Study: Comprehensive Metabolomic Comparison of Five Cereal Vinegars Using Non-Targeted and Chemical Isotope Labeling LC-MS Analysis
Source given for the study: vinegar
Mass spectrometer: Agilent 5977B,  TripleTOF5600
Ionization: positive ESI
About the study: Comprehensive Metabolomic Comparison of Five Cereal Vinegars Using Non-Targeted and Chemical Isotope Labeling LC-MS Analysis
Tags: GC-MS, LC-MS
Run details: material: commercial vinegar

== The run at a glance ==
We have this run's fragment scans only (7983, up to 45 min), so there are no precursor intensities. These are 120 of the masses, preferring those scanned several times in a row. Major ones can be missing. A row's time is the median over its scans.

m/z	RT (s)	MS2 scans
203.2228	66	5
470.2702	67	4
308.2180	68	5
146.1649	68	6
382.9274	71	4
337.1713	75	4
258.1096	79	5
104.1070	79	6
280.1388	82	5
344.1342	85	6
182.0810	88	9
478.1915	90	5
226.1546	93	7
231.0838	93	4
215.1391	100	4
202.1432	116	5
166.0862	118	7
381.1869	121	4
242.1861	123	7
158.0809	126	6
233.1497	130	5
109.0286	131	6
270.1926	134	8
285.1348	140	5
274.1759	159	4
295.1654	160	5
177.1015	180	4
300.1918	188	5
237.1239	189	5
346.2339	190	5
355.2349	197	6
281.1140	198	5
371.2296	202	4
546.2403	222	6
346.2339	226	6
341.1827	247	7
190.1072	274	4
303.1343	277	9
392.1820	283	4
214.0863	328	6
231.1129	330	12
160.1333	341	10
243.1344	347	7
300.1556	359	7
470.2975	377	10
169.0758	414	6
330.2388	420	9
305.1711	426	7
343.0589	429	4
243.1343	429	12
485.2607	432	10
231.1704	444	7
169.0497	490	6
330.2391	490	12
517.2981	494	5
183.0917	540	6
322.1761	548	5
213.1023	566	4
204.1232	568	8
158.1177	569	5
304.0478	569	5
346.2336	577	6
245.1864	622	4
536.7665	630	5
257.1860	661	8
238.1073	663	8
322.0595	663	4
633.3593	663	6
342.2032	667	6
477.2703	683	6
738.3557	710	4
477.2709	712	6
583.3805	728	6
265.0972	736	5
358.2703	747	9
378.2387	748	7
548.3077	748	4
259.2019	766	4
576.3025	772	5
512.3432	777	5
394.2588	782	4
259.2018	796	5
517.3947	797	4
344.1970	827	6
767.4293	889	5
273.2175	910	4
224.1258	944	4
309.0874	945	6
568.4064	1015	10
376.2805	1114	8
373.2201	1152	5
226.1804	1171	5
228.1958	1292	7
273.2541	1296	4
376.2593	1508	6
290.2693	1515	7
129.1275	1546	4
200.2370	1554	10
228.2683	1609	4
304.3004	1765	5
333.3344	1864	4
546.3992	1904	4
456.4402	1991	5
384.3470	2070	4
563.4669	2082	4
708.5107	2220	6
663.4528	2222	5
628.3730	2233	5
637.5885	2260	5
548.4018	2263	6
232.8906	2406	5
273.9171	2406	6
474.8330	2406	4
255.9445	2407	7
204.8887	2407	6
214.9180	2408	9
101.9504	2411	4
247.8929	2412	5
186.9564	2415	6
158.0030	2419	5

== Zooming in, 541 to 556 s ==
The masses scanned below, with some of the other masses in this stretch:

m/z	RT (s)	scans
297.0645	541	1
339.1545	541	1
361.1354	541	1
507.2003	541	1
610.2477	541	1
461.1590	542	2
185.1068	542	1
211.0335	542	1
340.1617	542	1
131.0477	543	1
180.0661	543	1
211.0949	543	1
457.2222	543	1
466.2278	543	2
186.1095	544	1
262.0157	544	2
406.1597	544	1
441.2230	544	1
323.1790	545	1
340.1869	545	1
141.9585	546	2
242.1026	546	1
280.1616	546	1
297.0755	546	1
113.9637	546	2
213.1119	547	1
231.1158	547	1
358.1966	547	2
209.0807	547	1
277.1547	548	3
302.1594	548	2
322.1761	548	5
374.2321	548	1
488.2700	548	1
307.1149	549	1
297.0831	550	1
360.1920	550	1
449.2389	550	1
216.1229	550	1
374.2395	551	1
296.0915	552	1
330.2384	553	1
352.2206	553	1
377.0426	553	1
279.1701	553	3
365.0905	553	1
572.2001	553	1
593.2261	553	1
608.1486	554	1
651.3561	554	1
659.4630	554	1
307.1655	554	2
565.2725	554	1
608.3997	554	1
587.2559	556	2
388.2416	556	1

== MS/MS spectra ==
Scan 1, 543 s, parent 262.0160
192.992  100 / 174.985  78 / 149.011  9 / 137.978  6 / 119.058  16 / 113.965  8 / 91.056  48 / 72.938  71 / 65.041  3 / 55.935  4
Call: Reads as metal adduct ion.

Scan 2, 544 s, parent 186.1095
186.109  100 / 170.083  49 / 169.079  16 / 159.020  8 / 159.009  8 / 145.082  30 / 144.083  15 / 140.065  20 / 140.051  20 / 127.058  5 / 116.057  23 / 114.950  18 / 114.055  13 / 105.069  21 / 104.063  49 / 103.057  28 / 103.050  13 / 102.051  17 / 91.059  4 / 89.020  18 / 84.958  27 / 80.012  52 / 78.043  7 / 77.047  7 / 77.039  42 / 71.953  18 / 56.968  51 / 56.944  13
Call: Unknown.

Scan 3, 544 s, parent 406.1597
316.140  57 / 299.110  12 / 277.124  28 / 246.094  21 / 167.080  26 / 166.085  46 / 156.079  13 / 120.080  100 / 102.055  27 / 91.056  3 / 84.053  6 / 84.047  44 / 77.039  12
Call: The ion is C19H24N3O7+.
Fragment ions:
- 77.039 C6H5+
- 102.055 C4H8NO2+
- 120.080 C8H10N+
- 299.110 C12H17N3O6+•

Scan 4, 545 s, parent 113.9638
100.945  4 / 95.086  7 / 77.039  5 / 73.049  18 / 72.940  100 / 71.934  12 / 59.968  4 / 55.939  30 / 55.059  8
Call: Reads as inorganic or metal-containing ion.

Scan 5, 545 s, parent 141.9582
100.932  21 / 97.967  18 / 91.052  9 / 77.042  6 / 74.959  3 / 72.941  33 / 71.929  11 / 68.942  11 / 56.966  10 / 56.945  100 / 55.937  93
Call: Reads as inorganic or metal-containing ion.

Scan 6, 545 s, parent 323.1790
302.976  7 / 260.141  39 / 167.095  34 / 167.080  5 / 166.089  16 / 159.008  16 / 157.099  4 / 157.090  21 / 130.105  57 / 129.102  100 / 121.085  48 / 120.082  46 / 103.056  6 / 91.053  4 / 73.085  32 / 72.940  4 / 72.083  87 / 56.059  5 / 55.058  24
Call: Fragments with one fitting formula: 121.085 C5H13O3+, 120.082 C8H10N+.

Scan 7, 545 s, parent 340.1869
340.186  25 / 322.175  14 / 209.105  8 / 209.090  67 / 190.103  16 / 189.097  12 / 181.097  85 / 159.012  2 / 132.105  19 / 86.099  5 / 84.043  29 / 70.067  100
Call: The ion is C16H26N3O5+. This ion alone may not settle the call.

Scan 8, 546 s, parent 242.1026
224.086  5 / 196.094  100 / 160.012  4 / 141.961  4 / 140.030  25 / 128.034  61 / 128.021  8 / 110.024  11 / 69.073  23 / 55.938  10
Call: Tentative composition C11H16NO5+.

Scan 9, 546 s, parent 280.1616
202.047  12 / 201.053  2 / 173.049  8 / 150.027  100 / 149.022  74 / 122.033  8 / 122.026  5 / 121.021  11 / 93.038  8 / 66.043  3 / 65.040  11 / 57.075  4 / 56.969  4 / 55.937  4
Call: Tentative composition C16H23O4+. What was isolated is the M+1 isotope of that ion.

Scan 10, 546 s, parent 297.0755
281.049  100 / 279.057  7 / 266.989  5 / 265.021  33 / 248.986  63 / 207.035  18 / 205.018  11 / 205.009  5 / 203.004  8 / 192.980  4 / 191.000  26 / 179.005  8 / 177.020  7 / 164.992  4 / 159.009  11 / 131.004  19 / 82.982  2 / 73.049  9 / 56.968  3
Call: Reads as siloxane background ion.

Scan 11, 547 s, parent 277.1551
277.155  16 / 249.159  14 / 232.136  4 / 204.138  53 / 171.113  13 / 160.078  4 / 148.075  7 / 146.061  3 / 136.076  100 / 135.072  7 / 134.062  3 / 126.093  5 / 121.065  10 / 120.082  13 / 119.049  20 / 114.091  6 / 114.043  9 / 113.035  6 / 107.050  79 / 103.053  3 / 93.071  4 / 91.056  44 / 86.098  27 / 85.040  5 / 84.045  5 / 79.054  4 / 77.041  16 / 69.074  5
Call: [M+H]+ of C15H20N2O3. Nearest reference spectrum Cyclo(Tyr-Leu), CC(C)CC1NC(=O)C(Cc2ccc(O)cc2)NC1=O; the fit is partial, so an isomer is as likely. Compound class: Organic acids and derivatives > Carboxylic acids and derivatives.
Fragment ions:
- 79.054 C6H7+
- 86.098 C5H12N+
- 91.056 C7H7+
- 107.050 C7H7O+
- 113.035 C4H5N2O2+
- 114.091 C6H12NO+
- 119.049 C8H7O+
- 121.065 C8H9O+
- 126.093 C7H12NO+
- 136.076 C8H10NO+
- 148.075 C9H10NO+
- 171.113 C8H15N2O2+
- 204.138 C13H18NO+
- 249.159 C14H21N2O2+
- 277.155 C15H21N2O3+ precursor

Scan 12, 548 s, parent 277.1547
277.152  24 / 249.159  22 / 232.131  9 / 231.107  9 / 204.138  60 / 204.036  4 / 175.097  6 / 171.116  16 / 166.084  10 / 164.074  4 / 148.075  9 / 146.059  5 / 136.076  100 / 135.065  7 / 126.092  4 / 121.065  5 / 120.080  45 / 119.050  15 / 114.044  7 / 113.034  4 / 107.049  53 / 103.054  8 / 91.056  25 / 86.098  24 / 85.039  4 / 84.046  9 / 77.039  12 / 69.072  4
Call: The ion is C15H21N2O3+. Likely class: Carboxylic acids and derivatives.
Fragment ions:
- 77.039 C6H5+
- 84.046 C4H6NO+
- 85.039 C3H5N2O+
- 86.098 C5H12N+
- 91.056 C7H7+
- 103.054 C8H7+
- 107.049 C7H7O+
- 113.034 C4H5N2O2+
- 119.050 C8H7O+
- 120.080 C8H10N+
- 121.065 C8H9O+
- 126.092 C7H12NO+
- 136.076 C8H10NO+
- 148.075 C9H10NO+
- 204.138 C13H18NO+
- 249.159 C14H21N2O2+
- 277.152 C15H21N2O3+ precursor
Structure candidates, most likely first:
- 0.21 Cyclo(Tyr-Leu), CC(C)CC1NC(=O)C(Cc2ccc(O)cc2)NC1=O as [M+H]+
- 0.21 CCC(C)C1NC(=O)C(Cc2ccc(O)cc2)NC1=O as [M+H]+
- 0.03 H-Leu-Tyr-OH, CC(C)CC(N)C(=O)NC(Cc1ccc(O)cc1)C(=O)O as [M+H-H2O]+
- 0.55 something else

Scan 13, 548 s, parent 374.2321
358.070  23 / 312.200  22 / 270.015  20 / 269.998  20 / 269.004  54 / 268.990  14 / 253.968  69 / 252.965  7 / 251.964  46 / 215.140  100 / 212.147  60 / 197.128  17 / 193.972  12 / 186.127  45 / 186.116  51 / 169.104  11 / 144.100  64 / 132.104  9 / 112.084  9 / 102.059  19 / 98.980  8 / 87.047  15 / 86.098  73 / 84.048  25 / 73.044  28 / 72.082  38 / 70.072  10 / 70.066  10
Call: Tentative composition C22H32NO4+. Much of the strong signal is not assigned to this ion.

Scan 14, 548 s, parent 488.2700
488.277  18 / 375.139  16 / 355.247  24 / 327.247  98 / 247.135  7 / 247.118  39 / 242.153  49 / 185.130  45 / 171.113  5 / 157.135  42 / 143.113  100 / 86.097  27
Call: Fragments with one fitting formula: 157.135 C8H17N2O+, 86.097 C5H12N+.

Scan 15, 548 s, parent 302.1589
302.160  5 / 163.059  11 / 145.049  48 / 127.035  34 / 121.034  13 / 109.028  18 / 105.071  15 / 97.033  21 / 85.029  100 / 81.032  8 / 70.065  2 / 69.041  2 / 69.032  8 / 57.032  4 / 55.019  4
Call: [M+NH4]+ of C14H20O6: Phenylethyl 2-Glucoside, OCC1OC(OCCc2ccccc2)C(O)C(O)C1O, or an isomer much like it. Likely class: Organooxygen compounds.
Fragment ions:
- 55.019 C3H3O+
- 85.029 C4H5O2+
- 105.071 C8H9+
- 109.028 C6H5O2+
- 145.049 C6H9O4+
- 163.059 C6H11O5+
- 302.160 C14H24NO6+ precursor

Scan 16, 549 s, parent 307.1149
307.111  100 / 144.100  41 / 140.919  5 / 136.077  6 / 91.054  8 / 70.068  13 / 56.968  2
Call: Appears at about the same time as scan 15, and together they fit one molecule, C14H20O6, as [M+NH4]+ there and [M+Na]+ here. Going by this scan only: Fragments with one fitting formula: 91.054 C7H7+.

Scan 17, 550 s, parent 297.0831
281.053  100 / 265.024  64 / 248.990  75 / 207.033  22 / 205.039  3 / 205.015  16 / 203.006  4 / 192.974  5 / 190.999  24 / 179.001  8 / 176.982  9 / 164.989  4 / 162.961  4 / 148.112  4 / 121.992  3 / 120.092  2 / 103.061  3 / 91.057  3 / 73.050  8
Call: Reads as siloxane background ion.

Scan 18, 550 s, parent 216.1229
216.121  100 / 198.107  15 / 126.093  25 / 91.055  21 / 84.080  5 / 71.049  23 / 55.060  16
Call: Mass differences fit C5H8O4 to 84.080. Fragments with one fitting formula: 126.093 C7H12NO+, 84.080 C5H10N+. Ranked ion formulas (unconfirmed): C10H18NO4+ 0.47.

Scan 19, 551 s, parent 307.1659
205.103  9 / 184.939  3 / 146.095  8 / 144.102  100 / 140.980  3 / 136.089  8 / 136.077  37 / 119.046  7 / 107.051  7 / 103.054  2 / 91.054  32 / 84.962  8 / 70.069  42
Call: The ion is C16H23N2O4+. Likely class: Carboxylic acids and derivatives.
Fragment ions:
- 91.054 C7H7+
- 119.046 C3H7N2O3+
- 136.077 C8H10NO+
- 144.102 C7H14NO2+

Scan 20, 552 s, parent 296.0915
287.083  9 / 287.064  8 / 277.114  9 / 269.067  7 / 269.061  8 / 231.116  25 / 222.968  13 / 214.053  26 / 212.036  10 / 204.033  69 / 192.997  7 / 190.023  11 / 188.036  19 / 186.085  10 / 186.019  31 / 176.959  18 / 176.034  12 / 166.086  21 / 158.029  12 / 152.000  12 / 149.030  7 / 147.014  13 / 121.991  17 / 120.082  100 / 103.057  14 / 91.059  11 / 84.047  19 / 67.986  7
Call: Tentative composition C17H14NO4+. Much of the strong signal is not assigned to this ion.

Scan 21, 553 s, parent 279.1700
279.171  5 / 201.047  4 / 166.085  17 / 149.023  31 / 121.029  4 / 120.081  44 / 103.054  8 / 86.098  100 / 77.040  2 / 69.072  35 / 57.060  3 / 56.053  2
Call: C15H23N2O3+; most likely C15H22N2O3 as [M+H]+. No structure assigned. Likely class: Carboxylic acids and derivatives.
Fragment ions:
- 86.098 C5H12N+
- 103.054 C8H7+
- 120.081 C8H10N+
- 149.023 C8H5O3+
- 279.171 C15H23N2O3+ precursor
Structure candidates for C15H22N2O3 [M+H]+, most likely first:
- 0.17 H-Ile-Phe, CCC(C)C(N)C(=O)NC(Cc1ccccc1)C(=O)O
- 0.06 H-Leu-Phe-OH, CC(C)CC(N)C(=O)NC(Cc1ccccc1)C(=O)O
- 0.77 something else

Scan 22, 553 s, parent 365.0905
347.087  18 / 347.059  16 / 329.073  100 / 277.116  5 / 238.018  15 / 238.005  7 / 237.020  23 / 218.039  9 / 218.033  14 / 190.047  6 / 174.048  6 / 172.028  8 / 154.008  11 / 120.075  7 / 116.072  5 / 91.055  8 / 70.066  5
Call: Fragments with one fitting formula: 91.055 C7H7+, 70.066 C4H8N+.

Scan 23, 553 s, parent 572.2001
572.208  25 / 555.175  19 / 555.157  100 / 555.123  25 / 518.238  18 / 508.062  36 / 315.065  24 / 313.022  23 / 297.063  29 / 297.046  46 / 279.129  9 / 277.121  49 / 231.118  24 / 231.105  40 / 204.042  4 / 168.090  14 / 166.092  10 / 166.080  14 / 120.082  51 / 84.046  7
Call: Mass differences fit NH3 to 555.175. Fragments with one fitting formula: 120.082 C8H10N+.

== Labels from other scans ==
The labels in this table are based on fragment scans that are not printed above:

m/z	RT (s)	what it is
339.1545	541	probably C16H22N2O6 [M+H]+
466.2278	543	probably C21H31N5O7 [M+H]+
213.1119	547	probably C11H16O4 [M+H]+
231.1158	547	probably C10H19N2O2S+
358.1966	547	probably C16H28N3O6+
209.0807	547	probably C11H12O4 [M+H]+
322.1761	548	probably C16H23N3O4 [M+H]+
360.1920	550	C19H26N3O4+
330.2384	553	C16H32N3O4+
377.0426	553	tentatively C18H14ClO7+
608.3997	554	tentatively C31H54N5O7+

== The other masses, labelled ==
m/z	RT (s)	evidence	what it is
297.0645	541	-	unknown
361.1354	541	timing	probably [M+Na]+ of the molecule that gives 339.1545 (C16H22N2O6)
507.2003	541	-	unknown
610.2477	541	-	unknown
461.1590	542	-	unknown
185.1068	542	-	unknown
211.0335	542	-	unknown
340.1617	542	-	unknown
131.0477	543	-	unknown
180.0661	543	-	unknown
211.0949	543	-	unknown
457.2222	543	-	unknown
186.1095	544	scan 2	unknown
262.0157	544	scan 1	probably a metal adduct ion
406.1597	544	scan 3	C19H24N3O7+
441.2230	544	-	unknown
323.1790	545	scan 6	unknown
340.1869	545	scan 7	probably C16H26N3O5+
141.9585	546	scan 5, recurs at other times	probably an inorganic or metal-containing ion (perhaps background, or a peak's tail)
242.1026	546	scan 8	tentatively C11H16NO5+
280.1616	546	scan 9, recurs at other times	perhaps an isotope peak of C16H23O4+ (perhaps background, or a peak's tail)
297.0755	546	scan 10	probably a siloxane background ion
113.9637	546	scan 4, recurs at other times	probably an inorganic or metal-containing ion (perhaps background, or a peak's tail)
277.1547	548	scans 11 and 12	tentatively Cyclo(Tyr-Leu) or an isomer, C15H20N2O3 [M+H]+
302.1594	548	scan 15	Phenylethyl 2-Glucoside or an isomer, C14H20O6 [M+NH4]+
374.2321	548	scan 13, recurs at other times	tentatively C22H32NO4+ (the spectrum may be mixed) (perhaps background, or a peak's tail)
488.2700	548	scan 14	unknown
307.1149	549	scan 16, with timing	probably [M+Na]+ of the molecule that gives 302.1594 (Phenylethyl 2-Glucoside or an isomer)
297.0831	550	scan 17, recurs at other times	probably a siloxane background ion (perhaps background, or a peak's tail)
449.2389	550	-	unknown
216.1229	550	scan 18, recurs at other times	unknown (perhaps background, or a peak's tail)
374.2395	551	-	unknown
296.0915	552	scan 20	tentatively C17H14NO4+ (the spectrum may be mixed)
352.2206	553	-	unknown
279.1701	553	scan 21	probably C15H22N2O3 [M+H]+
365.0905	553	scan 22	unknown
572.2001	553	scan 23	unknown
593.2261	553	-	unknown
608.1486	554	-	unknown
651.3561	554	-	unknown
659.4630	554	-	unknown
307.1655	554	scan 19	C16H23N2O4+
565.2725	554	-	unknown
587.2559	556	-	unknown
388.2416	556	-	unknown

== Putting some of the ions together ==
- At 541 s, 2 masses probably come from one molecule, C16H22N2O6: 339.1545 [M+H]+ and 361.1354 [M+Na]+.
- At 548 s, 2 masses probably come from one molecule, Phenylethyl 2-Glucoside or an isomer (C14H20O6): 302.1594 [M+NH4]+ and 307.1149 [M+Na]+.